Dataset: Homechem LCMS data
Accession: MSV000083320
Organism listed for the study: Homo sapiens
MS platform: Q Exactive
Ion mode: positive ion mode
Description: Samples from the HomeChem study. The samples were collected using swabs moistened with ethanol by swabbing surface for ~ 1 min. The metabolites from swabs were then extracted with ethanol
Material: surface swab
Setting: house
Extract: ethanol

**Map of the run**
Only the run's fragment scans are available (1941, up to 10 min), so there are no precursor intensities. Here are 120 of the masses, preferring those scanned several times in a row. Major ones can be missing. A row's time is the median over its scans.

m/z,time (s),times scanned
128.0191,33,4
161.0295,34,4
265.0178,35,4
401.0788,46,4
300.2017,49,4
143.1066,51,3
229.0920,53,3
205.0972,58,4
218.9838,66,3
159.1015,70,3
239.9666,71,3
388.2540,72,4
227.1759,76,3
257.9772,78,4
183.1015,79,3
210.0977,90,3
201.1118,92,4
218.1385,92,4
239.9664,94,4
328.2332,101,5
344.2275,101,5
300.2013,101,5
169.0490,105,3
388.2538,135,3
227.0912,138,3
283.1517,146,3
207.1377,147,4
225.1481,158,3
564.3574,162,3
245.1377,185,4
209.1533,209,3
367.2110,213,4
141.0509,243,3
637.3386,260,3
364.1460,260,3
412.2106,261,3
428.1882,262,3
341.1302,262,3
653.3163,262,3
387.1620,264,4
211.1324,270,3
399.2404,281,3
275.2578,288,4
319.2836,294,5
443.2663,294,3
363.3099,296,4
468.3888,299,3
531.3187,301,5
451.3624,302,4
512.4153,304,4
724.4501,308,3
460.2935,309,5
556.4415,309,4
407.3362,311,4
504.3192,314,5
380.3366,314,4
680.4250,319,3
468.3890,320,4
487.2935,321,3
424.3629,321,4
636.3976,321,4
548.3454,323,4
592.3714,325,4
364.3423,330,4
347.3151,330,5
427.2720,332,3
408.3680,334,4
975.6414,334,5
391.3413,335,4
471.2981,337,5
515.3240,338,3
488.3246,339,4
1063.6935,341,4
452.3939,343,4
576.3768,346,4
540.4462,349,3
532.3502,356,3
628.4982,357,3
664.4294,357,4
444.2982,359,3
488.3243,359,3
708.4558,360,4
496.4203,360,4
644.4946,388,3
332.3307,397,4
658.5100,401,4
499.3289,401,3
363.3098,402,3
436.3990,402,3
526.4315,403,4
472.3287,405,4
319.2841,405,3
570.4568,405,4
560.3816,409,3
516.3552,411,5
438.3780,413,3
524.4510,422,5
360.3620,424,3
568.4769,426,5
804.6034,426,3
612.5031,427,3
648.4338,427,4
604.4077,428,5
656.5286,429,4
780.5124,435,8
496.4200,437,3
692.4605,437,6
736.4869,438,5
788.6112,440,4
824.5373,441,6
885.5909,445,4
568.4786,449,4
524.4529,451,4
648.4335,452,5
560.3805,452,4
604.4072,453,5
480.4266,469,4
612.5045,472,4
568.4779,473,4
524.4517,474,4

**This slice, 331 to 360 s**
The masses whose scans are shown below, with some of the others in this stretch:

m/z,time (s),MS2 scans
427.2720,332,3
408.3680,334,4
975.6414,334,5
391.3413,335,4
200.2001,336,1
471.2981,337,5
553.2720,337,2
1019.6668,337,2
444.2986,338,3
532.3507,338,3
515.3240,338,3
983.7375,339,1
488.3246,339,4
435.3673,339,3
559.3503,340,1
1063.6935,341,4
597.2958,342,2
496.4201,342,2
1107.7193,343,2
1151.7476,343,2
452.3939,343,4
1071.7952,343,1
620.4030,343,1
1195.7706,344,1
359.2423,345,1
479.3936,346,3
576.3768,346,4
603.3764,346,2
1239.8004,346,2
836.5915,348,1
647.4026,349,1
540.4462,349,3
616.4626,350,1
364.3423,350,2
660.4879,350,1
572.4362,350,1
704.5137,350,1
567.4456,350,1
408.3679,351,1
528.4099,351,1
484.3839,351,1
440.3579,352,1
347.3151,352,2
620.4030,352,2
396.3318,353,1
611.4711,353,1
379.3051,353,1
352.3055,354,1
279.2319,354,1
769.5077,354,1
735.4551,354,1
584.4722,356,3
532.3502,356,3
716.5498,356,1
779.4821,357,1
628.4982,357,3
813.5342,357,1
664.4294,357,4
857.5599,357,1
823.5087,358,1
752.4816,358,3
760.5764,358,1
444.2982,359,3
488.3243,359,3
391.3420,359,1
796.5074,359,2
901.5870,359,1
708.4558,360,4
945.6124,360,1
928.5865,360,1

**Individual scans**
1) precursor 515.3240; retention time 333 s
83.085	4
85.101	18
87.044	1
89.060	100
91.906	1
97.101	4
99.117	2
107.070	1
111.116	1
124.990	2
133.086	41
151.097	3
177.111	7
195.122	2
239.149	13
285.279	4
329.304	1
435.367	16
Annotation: Tentatively CCCCCCCCCCCCCCOCCOCCOCCOCCOCCOS(=O)(=O)O or a related isomer (C24H50O9S, [M+H]+). Confidence 0.63.
Assigned peaks:
435.367 C24H51O6+
239.149 C10H23O6+
177.111 C8H17O4+
89.060 C4H9O2+
85.101 C6H13+

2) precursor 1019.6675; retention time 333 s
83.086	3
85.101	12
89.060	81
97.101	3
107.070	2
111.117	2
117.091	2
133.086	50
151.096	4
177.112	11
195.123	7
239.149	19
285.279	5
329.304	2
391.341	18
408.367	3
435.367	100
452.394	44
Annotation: Small ions: 89.060 C4H9O2+, 85.101 C6H13+. Possible markers: 89.060 (polyethylene glycol unit).

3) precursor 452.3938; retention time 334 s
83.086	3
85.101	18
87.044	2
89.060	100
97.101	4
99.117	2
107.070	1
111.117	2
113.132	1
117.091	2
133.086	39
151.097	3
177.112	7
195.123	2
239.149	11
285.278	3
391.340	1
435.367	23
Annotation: Tentatively CCCCCCCCCCCCCCOCCOCCOCCOCCOCCO or a related isomer (C24H50O6, [M+NH4]+). Confidence 0.54. Class: Organooxygen compounds.
Assigned peaks:
435.367 C24H51O6+
239.149 C10H23O6+
85.101 C6H13+

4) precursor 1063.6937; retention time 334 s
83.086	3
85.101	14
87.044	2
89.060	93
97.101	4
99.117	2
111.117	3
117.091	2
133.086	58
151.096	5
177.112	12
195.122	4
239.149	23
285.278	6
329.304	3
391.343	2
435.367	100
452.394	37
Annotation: Small ions: 89.060 C4H9O2+, 85.101 C6H13+. Possible markers: 89.060 (polyethylene glycol unit).

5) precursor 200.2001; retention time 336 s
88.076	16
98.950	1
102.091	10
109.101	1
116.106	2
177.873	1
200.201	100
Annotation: Likely Dodecanamide, CCCCCCCCCCCC(N)=O or a close isomer (C12H25NO, [M+H]+). Confidence 0.81. Class: Fatty Acyls.
Assigned peaks:
200.201 C12H26NO+ precursor
116.106 C6H14NO+
109.101 C8H13+
102.091 C5H12NO+
88.076 C4H10NO+

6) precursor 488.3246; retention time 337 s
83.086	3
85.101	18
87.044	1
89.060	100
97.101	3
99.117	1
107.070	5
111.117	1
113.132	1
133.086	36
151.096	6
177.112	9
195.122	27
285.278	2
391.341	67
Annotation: Likely CCCCCCCCCCCCCCOCCOCCOCCOCCOS(=O)(=O)O or a close isomer (C22H46O8S, [M+NH4]+). Confidence 0.74.
Assigned peaks:
391.341 C22H47O5+
195.122 C8H19O5+
177.112 C8H17O4+
151.096 C6H15O4+
107.070 C4H11O3+
89.060 C4H9O2+
85.101 C6H13+

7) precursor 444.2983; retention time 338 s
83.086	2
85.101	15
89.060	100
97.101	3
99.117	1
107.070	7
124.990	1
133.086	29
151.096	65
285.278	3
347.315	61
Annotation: Likely 2-[2-(2-tetradecoxyethoxy)ethoxy]ethyl hydrogen sulfate, CCCCCCCCCCCCCCOCCOCCOCCOS(=O)(=O)O or a close isomer (C20H42O7S, [M+NH4]+). Confidence 0.72. Class: Organic sulfuric acids and derivatives.
Assigned peaks:
347.315 C20H43O4+
151.096 C6H15O4+
107.070 C4H11O3+
89.060 C4H9O2+
85.101 C6H13+

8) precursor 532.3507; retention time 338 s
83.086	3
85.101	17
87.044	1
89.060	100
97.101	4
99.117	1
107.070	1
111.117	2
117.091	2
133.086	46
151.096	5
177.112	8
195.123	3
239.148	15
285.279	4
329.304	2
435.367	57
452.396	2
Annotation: Appears at about the same time as scan 1, and the two masses fit one molecule, C24H50O9S, as [M+H]+ there and [M+NH4]+ here. Tentatively CCCCCCCCCCCCCCOCCOCCOCCOCCOCCOS(=O)(=O)O or a related isomer (C24H50O9S, [M+NH4]+). Confidence 0.58.
Assigned peaks:
435.367 C24H51O6+
239.148 C10H23O6+
177.112 C8H17O4+
151.096 C6H15O4+
89.060 C4H9O2+
85.101 C6H13+

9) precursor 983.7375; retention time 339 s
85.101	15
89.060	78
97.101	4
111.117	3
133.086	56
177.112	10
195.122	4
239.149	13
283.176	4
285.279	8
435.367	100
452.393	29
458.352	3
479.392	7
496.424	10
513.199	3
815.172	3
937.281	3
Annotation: Small ions: 89.060 C4H9O2+, 85.101 C6H13+. Possible markers: 89.060 (polyethylene glycol unit).

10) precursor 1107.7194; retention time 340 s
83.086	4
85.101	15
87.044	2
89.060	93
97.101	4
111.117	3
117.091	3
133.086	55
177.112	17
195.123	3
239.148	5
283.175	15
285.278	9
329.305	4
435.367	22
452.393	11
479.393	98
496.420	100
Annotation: Small ions: 89.060 C4H9O2+, 85.101 C6H13+. Possible markers: 89.060 (polyethylene glycol unit).

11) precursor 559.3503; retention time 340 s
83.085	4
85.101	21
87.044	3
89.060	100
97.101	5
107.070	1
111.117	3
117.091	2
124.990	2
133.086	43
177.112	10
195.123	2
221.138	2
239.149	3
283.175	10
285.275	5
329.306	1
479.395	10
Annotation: Ion C26H55O10S+, likely [M+H]+ of C26H54O10S; structure open. Confidence 0.89.
Chance of each structure for C26H54O10S [M+H]+:
CCCCCCCCCCCCCCOCCOCCOCCOCCOCCOCCOS(=O)(=O)O 0.52
something else 0.48
Assigned peaks:
283.175 C12H27O7+
177.112 C8H17O4+
97.101 C7H13+
89.060 C4H9O2+
85.101 C6H13+
83.085 C6H11+

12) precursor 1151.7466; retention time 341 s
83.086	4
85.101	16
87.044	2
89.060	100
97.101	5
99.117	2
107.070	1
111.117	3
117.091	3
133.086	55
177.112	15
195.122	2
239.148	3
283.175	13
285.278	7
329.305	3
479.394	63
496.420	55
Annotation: Small ions: 89.060 C4H9O2+, 85.101 C6H13+. Possible markers: 89.060 (polyethylene glycol unit).

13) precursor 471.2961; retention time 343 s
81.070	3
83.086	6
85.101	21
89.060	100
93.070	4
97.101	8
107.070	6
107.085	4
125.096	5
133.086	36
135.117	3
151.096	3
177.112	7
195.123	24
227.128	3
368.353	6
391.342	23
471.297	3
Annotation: Appears at about the same time as scan 6, and together they fit one molecule, C22H46O8S, as [M+NH4]+ there and [M+H]+ here. Tentatively CCCCCCCCCCCCCCOCCOCCOCCOCCOS(=O)(=O)O or a related isomer (C22H46O8S, [M+H]+). Confidence 0.52. Class: Organic sulfuric acids and derivatives.
Assigned peaks:
471.297 C22H47O8S+ precursor
391.342 C22H47O5+
195.123 C8H19O5+
177.112 C8H17O4+
125.096 C8H13O+
107.085 C8H11+
107.070 C4H11O3+
97.101 C7H13+
89.060 C4H9O2+
85.101 C6H13+
83.086 C6H11+

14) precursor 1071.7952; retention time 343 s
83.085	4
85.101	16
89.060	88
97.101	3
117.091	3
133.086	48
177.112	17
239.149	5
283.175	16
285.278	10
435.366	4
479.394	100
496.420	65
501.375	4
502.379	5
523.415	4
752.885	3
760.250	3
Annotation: Small ions: 89.060 C4H9O2+, 85.101 C6H13+. Possible markers: 89.060 (polyethylene glycol unit).

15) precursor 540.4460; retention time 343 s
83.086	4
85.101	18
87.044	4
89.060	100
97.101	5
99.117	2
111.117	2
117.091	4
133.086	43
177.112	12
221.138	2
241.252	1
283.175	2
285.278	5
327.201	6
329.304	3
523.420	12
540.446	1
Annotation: Tentatively CCCCCCCCCCCCCCOCCOCCOCCOCCOCCOCCOCCO or a related isomer (C28H58O8, [M+NH4]+). Confidence 0.53. Class: Organooxygen compounds.
Assigned peaks:
540.446 C28H62NO8+ precursor
523.420 C28H59O8+
327.201 C14H31O8+
285.278 C18H37O2+
97.101 C7H13+
87.044 C4H7O2+
85.101 C6H13+

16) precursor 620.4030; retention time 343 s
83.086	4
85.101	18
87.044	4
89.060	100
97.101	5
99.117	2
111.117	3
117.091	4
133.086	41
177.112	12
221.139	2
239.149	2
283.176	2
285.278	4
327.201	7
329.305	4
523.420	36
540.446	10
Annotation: Likely CCCCCCCCCCCCCCOCCOCCOCCOCCOCCOCCOCCOS(=O)(=O)O or a close isomer (C28H58O11S, [M+NH4]+). Confidence 0.72.
Assigned peaks:
523.420 C28H59O8+
327.201 C14H31O8+
285.278 C18H37O2+
177.112 C8H17O4+
97.101 C7H13+
89.060 C4H9O2+
85.101 C6H13+
83.086 C6H11+

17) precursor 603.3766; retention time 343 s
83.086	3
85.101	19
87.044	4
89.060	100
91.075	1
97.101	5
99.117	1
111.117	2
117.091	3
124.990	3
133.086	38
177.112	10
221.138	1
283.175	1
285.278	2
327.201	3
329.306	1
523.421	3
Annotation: Comes out with scan 16, and the two masses fit one molecule, C28H58O11S, as [M+NH4]+ there and [M+H]+ here. Tentatively CCCCCCCCCCCCCCOCCOCCOCCOCCOCCOCCOCCOS(=O)(=O)O or a related isomer (C28H58O11S, [M+H]+). Confidence 0.53. Class: Organic sulfuric acids and derivatives.
Assigned peaks:
177.112 C8H17O4+
97.101 C7H13+
89.060 C4H9O2+
87.044 C4H7O2+
85.101 C6H13+

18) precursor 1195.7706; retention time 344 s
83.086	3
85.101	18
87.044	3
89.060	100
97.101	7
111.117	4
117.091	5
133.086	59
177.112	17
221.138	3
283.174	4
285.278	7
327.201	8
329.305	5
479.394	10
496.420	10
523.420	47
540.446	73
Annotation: Small ions: 117.091 C6H13O2+, 97.101 C7H13+, 89.060 C4H9O2+, 85.101 C6H13+. Possible markers: 89.060 (polyethylene glycol unit).

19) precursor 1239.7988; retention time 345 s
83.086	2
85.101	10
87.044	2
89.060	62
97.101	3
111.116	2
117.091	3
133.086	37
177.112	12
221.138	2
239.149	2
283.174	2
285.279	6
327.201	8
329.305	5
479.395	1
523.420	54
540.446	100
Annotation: Small ions: 89.060 C4H9O2+, 85.101 C6H13+. Possible markers: 89.060 (polyethylene glycol unit).

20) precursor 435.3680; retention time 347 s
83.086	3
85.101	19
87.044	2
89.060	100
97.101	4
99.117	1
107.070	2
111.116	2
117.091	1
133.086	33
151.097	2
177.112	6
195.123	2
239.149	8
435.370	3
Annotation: This mass peaks at the same time as that of scan 3, and together they fit one molecule, C24H50O6, as [M+NH4]+ there and [M+H]+ here. Tentatively CCCCCCCCCCCCCCOCCOCCOCCOCCOCCO or a related isomer (C24H50O6, [M+H]+). Confidence 0.57. Class: Organooxygen compounds.
Assigned peaks:
435.370 C24H51O6+ precursor
239.149 C10H23O6+
97.101 C7H13+
85.101 C6H13+

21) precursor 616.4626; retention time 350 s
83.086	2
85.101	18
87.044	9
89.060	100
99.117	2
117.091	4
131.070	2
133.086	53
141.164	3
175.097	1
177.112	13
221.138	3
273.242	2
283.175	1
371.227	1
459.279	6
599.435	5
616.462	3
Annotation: Tentatively CCCCCCCCCCOCCOCCOCCOCCOCCOCCOCCOCCOCCOCCO or a related isomer (C30H62O11, [M+NH4]+). Confidence 0.61.
Assigned peaks:
616.462 C30H66NO11+ precursor
599.435 C30H63O11+
459.279 C20H43O11+
177.112 C8H17O4+
89.060 C4H9O2+
87.044 C4H7O2+
85.101 C6H13+

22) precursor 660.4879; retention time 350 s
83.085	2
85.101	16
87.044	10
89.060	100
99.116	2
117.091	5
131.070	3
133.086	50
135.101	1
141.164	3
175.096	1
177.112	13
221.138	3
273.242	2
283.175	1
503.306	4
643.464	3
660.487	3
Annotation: Tentatively CCCCCCCCCCOCCOCCOCCOCCOCCOCCOCCOCCOCCOCCOCCO or a related isomer (C32H66O12, [M+NH4]+). Confidence 0.60. Class: Organooxygen compounds.
Assigned peaks:
660.487 C32H70NO12+ precursor
177.112 C8H17O4+
117.091 C6H13O2+
89.060 C4H9O2+
87.044 C4H7O2+
85.101 C6H13+

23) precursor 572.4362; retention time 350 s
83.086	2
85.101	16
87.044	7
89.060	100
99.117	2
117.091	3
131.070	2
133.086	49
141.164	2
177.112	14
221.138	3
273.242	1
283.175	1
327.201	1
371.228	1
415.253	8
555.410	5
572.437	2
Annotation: Tentatively CCCCCCCCCCOCCOCCOCCOCCOCCOCCOCCOCCOCCO or a related isomer (C28H58O10, [M+NH4]+). Confidence 0.52.
Assigned peaks:
572.437 C28H62NO10+ precursor
555.410 C28H59O10+
415.253 C18H39O10+
177.112 C8H17O4+
89.060 C4H9O2+
87.044 C4H7O2+
85.101 C6H13+

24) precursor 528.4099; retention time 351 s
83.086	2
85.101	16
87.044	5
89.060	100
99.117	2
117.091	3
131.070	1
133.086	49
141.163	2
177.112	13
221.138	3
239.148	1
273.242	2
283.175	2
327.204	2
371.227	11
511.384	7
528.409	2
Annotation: Tentatively CCCCCCCCCCOCCOCCOCCOCCOCCOCCOCCOCCO or a related isomer (C26H54O9, [M+NH4]+). Confidence 0.70.
Assigned peaks:
528.409 C26H58NO9+ precursor
511.384 C26H55O9+
371.227 C16H35O9+
177.112 C8H17O4+
89.060 C4H9O2+
87.044 C4H7O2+
85.101 C6H13+

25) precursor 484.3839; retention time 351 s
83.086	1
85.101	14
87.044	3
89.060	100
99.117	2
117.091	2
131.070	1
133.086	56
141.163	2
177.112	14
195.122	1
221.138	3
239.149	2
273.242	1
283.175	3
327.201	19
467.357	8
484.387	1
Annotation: Tentatively CCCCCCCCCCOCCOCCOCCOCCOCCOCCOCCO or a related isomer (C24H50O8, [M+NH4]+). Confidence 0.65.
Assigned peaks:
484.387 C24H54NO8+ precursor
467.357 C24H51O8+
327.201 C14H31O8+
177.112 C8H17O4+
89.060 C4H9O2+
85.101 C6H13+

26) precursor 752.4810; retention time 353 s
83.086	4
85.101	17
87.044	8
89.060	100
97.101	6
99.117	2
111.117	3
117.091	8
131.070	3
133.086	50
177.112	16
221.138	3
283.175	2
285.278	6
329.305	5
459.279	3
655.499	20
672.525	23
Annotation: Tentatively CCCCCCCCCCCCCCOCCOCCOCCOCCOCCOCCOCCOCCOCCOCCOS(=O)(=O)O or a related isomer (C34H70O14S, [M+NH4]+). Confidence 0.57.
Assigned peaks:
655.499 C34H71O11+
329.305 C20H41O3+
285.278 C18H37O2+
177.112 C8H17O4+
117.091 C6H13O2+
97.101 C7H13+
89.060 C4H9O2+
87.044 C4H7O2+
85.101 C6H13+
83.086 C6H11+

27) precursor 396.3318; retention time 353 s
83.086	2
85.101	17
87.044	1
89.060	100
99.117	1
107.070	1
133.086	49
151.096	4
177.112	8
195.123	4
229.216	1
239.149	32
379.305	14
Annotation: Tentatively 2-[2-[2-[2-(2-decoxyethoxy)ethoxy]ethoxy]ethoxy]ethanol, CCCCCCCCCCOCCOCCOCCOCCOCCO or a related isomer (C20H42O6, [M+NH4]+). Confidence 0.51.
Assigned peaks:
379.305 C20H43O6+
239.149 C10H23O6+
177.112 C8H17O4+
151.096 C6H15O4+
89.060 C4H9O2+
85.101 C6H13+

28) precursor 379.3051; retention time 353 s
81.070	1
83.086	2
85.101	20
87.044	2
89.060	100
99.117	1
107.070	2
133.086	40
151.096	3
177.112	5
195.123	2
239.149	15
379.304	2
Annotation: Elutes with scan 27, and the two masses fit one molecule, C20H42O6, as [M+NH4]+ there and [M+H]+ here. Tentatively 2-[2-[2-[2-(2-decoxyethoxy)ethoxy]ethoxy]ethoxy]ethanol, CCCCCCCCCCOCCOCCOCCOCCOCCO or a related isomer (C20H42O6, [M+H]+). Confidence 0.64. Class: Organooxygen compounds.
Assigned peaks:
379.304 C20H43O6+ precursor
239.149 C10H23O6+
177.112 C8H17O4+
89.060 C4H9O2+
85.101 C6H13+

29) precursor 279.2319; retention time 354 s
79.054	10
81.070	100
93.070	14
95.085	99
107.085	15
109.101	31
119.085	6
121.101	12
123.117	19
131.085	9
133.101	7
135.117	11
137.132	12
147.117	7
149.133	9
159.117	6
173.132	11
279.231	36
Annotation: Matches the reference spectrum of FA 18:3: C18H30O2, ion [M+H]+.
Assigned peaks:
279.231 C18H31O2+ precursor
149.133 C11H17+
147.117 C11H15+
137.132 C10H17+
135.117 C10H15+
131.085 C10H11+
123.117 C9H15+
121.101 C9H13+
119.085 C9H11+
109.101 C8H13+
107.085 C8H11+
95.085 C7H11+
93.070 C7H9+
81.070 C6H9+
79.054 C6H7+

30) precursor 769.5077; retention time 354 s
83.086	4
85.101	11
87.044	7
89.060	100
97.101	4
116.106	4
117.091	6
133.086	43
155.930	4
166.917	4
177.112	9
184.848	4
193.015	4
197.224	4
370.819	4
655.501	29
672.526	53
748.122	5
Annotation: Small ions: 117.091 C6H13O2+, 89.060 C4H9O2+, 87.044 C4H7O2+, 85.101 C6H13+. Possible markers: 89.060 (polyethylene glycol unit).

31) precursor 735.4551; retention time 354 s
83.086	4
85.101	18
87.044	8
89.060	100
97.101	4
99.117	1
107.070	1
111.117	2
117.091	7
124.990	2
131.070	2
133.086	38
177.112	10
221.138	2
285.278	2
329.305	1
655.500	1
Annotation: Comes out with scan 26, and the two masses fit one molecule, C34H70O14S, as [M+NH4]+ there and [M+H]+ here. Without that clue: Small ions: 117.091 C6H13O2+, 89.060 C4H9O2+, 87.044 C4H7O2+, 85.101 C6H13+. Possible markers: 89.060 (polyethylene glycol unit).

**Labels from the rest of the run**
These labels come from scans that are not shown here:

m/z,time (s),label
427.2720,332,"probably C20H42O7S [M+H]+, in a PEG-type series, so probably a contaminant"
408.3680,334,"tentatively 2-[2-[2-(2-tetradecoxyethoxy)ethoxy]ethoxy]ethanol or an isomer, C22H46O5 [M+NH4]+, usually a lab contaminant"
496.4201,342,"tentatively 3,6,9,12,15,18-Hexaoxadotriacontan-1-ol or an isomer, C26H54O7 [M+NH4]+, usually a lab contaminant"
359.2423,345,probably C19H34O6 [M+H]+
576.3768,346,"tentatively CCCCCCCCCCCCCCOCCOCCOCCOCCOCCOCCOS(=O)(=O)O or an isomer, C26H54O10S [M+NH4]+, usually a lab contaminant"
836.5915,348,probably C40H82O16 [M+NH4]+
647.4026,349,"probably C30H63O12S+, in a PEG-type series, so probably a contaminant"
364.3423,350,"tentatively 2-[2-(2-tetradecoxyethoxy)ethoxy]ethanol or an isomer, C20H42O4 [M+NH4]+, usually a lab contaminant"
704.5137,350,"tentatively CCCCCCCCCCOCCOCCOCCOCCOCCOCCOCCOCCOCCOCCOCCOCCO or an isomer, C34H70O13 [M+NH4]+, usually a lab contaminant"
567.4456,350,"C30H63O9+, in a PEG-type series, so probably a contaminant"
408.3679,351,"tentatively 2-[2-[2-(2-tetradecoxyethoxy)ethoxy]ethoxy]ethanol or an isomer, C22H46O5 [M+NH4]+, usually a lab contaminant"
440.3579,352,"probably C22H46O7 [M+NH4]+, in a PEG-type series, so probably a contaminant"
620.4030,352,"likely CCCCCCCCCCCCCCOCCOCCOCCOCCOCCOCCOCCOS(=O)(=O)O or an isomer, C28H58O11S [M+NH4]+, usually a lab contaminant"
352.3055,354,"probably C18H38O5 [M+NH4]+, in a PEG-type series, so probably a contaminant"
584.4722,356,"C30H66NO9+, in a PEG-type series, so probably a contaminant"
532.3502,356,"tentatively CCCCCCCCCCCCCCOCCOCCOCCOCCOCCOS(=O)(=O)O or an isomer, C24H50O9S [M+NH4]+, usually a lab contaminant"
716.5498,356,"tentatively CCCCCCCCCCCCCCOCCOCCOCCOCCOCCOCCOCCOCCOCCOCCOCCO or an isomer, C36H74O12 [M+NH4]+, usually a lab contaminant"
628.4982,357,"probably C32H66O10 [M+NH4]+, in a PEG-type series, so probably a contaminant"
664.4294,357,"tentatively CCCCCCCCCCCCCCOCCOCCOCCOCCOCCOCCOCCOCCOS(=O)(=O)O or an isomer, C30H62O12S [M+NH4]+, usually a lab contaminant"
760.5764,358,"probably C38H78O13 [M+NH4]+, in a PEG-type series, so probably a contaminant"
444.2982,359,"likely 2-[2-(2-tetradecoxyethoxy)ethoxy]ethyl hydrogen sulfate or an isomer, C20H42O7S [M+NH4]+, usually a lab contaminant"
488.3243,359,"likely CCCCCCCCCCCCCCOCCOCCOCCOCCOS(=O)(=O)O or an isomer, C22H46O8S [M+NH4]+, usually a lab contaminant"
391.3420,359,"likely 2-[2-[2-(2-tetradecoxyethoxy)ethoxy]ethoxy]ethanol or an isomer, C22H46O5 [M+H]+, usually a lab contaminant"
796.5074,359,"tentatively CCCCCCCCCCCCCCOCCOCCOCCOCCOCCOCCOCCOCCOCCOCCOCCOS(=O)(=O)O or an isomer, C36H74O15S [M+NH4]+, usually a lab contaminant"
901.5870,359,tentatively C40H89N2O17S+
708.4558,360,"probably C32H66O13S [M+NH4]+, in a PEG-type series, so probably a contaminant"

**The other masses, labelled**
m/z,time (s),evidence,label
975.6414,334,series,"likely an ethoxylated polymer, one of a series with steps of C2H4O"
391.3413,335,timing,"probably [M+H]+ of the molecule that gives 408.3680 (C22H46O5), usually a lab contaminant"
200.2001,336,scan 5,"likely Dodecanamide or an isomer, C12H25NO [M+H]+, usually a lab contaminant"
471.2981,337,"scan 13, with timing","probably [M+H]+ of the molecule that gives 488.3246 (likely CCCCCCCCCCCCCCOCCOCCOCCOCCOS(=O)(=O)O or an isomer), usually a lab contaminant"
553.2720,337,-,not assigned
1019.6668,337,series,"likely an ethoxylated polymer, one of a series with steps of C2H4O"
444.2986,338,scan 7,"likely 2-[2-(2-tetradecoxyethoxy)ethoxy]ethyl hydrogen sulfate or an isomer, C20H42O7S [M+NH4]+, usually a lab contaminant"
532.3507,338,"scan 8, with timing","probably [M+NH4]+ of the molecule that gives 515.3240 (tentatively CCCCCCCCCCCCCCOCCOCCOCCOCCOCCOS(=O)(=O)O or an isomer), usually a lab contaminant"
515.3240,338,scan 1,"tentatively CCCCCCCCCCCCCCOCCOCCOCCOCCOCCOS(=O)(=O)O or an isomer, C24H50O9S [M+H]+, usually a lab contaminant"
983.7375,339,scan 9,not assigned
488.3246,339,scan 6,"likely CCCCCCCCCCCCCCOCCOCCOCCOCCOS(=O)(=O)O or an isomer, C22H46O8S [M+NH4]+, usually a lab contaminant"
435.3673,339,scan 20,"tentatively CCCCCCCCCCCCCCOCCOCCOCCOCCOCCO or an isomer, C24H50O6 [M+H]+, usually a lab contaminant"
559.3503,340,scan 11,"probably C26H54O10S [M+H]+, in a PEG-type series, so probably a contaminant"
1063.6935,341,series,"likely an ethoxylated polymer, one of a series with steps of C2H4O"
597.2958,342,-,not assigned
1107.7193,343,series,"likely an ethoxylated polymer, one of a series with steps of C2H4O"
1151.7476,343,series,"likely an ethoxylated polymer, one of a series with steps of C2H4O"
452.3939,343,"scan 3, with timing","probably [M+NH4]+ of the molecule that gives 435.3673 (tentatively CCCCCCCCCCCCCCOCCOCCOCCOCCOCCO or an isomer), usually a lab contaminant"
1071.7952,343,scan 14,not assigned
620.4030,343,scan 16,"likely CCCCCCCCCCCCCCOCCOCCOCCOCCOCCOCCOCCOS(=O)(=O)O or an isomer, C28H58O11S [M+NH4]+, usually a lab contaminant"
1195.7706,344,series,"likely an ethoxylated polymer, one of a series with steps of C2H4O"
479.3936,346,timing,"probably [M+H]+ of the molecule that gives 496.4201 (tentatively 3,6,9,12,15,18-Hexaoxadotriacontan-1-ol or an isomer), usually a lab contaminant"
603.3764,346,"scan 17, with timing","probably [M+H]+ of the molecule that gives 620.4030 (C28H58O11S), usually a lab contaminant"
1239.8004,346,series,"likely an ethoxylated polymer, one of a series with steps of C2H4O"
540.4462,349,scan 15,"tentatively CCCCCCCCCCCCCCOCCOCCOCCOCCOCCOCCOCCO or an isomer, C28H58O8 [M+NH4]+, usually a lab contaminant"
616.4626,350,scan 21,"tentatively CCCCCCCCCCOCCOCCOCCOCCOCCOCCOCCOCCOCCOCCO or an isomer, C30H62O11 [M+NH4]+, usually a lab contaminant"
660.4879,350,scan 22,"tentatively CCCCCCCCCCOCCOCCOCCOCCOCCOCCOCCOCCOCCOCCOCCO or an isomer, C32H66O12 [M+NH4]+, usually a lab contaminant"
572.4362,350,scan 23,"tentatively CCCCCCCCCCOCCOCCOCCOCCOCCOCCOCCOCCOCCO or an isomer, C28H58O10 [M+NH4]+, usually a lab contaminant"
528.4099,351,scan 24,"tentatively CCCCCCCCCCOCCOCCOCCOCCOCCOCCOCCOCCO or an isomer, C26H54O9 [M+NH4]+, usually a lab contaminant"
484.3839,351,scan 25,"tentatively CCCCCCCCCCOCCOCCOCCOCCOCCOCCOCCO or an isomer, C24H50O8 [M+NH4]+, usually a lab contaminant"
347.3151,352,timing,"probably [M+H]+ of the molecule that gives 364.3423 (tentatively 2-[2-(2-tetradecoxyethoxy)ethoxy]ethanol or an isomer), usually a lab contaminant"
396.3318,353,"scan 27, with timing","probably [M+NH4]+ of the molecule that gives 379.3051 (C20H42O6), usually a lab contaminant"
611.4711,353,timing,"probably [M+H]+ of the molecule that gives 628.4982 (C32H66O10), in a PEG-type series, so probably a contaminant"
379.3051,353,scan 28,"tentatively 2-[2-[2-[2-(2-decoxyethoxy)ethoxy]ethoxy]ethoxy]ethanol or an isomer, C20H42O6 [M+H]+, usually a lab contaminant"
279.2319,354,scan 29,"putatively FA 18:3, C18H30O2 [M+H]+"
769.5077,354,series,"likely an ethoxylated polymer, one of a series with steps of C2H4O"
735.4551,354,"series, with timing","probably [M+H]+ of the molecule that gives 752.4816 (C34H70O14S), usually a lab contaminant"
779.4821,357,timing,"probably [M+H]+ of the molecule that gives 796.5074 (C36H74O15S), usually a lab contaminant"
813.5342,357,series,"likely an ethoxylated polymer, one of a series with steps of C2H4O"
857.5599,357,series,"likely an ethoxylated polymer, one of a series with steps of C2H4O"
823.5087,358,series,"likely an ethoxylated polymer, one of a series with steps of C2H4O"
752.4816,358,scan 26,"tentatively CCCCCCCCCCCCCCOCCOCCOCCOCCOCCOCCOCCOCCOCCOCCOS(=O)(=O)O or an isomer, C34H70O14S [M+NH4]+, usually a lab contaminant"
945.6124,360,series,"likely an ethoxylated polymer, one of a series with steps of C2H4O"
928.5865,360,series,"likely an ethoxylated polymer, one of a series with steps of C2H4O"

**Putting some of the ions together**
- At 334 s, 2 masses probably come from one molecule, tentatively 2-[2-[2-(2-tetradecoxyethoxy)ethoxy]ethoxy]ethanol or an isomer (C22H46O5), usually a lab contaminant: 408.3680 [M+NH4]+ and 391.3413 [M+H]+.
- At 338 s, 2 masses probably come from one molecule, tentatively CCCCCCCCCCCCCCOCCOCCOCCOCCOCCOS(=O)(=O)O or an isomer (C24H50O9S), usually a lab contaminant: 515.3240 [M+H]+ and 532.3507 [M+NH4]+.
- At 339 s, 2 masses probably come from one molecule, likely CCCCCCCCCCCCCCOCCOCCOCCOCCOS(=O)(=O)O or an isomer (C22H46O8S), usually a lab contaminant: 488.3246 [M+NH4]+ and 471.2981 [M+H]+.
- At 339 s, 2 masses probably come from one molecule, tentatively CCCCCCCCCCCCCCOCCOCCOCCOCCOCCO or an isomer (C24H50O6), usually a lab contaminant: 435.3673 [M+H]+ and 452.3939 [M+NH4]+.
- At 342 s, 2 masses probably come from one molecule, tentatively 3,6,9,12,15,18-Hexaoxadotriacontan-1-ol or an isomer (C26H54O7), usually a lab contaminant: 496.4201 [M+NH4]+ and 479.3936 [M+H]+.
- At 343 s, 2 masses probably come from one molecule, likely CCCCCCCCCCCCCCOCCOCCOCCOCCOCCOCCOCCOS(=O)(=O)O or an isomer (C28H58O11S), usually a lab contaminant: 620.4030 [M+NH4]+ and 603.3764 [M+H]+.
- At 350 s, 2 masses probably come from one molecule, tentatively 2-[2-(2-tetradecoxyethoxy)ethoxy]ethanol or an isomer (C20H42O4), usually a lab contaminant: 364.3423 [M+NH4]+ and 347.3151 [M+H]+.
- At 353 s, 2 masses probably come from one molecule, tentatively 2-[2-[2-[2-(2-decoxyethoxy)ethoxy]ethoxy]ethoxy]ethanol or an isomer (C20H42O6), usually a lab contaminant: 379.3051 [M+H]+ and 396.3318 [M+NH4]+.
- At 357 s, 2 masses probably come from one molecule, C32H66O10, in a PEG-type series, so probably a contaminant: 628.4982 [M+NH4]+ and 611.4711 [M+H]+.
- At 358 s, 2 masses probably come from one molecule, tentatively CCCCCCCCCCCCCCOCCOCCOCCOCCOCCOCCOCCOCCOCCOCCOS(=O)(=O)O or an isomer (C34H70O14S), usually a lab contaminant: 752.4816 [M+NH4]+ and 735.4551 [M+H]+.
- At 359 s, 2 masses probably come from one molecule, tentatively CCCCCCCCCCCCCCOCCOCCOCCOCCOCCOCCOCCOCCOCCOCCOCCOS(=O)(=O)O or an isomer (C36H74O15S), usually a lab contaminant: 796.5074 [M+NH4]+ and 779.4821 [M+H]+.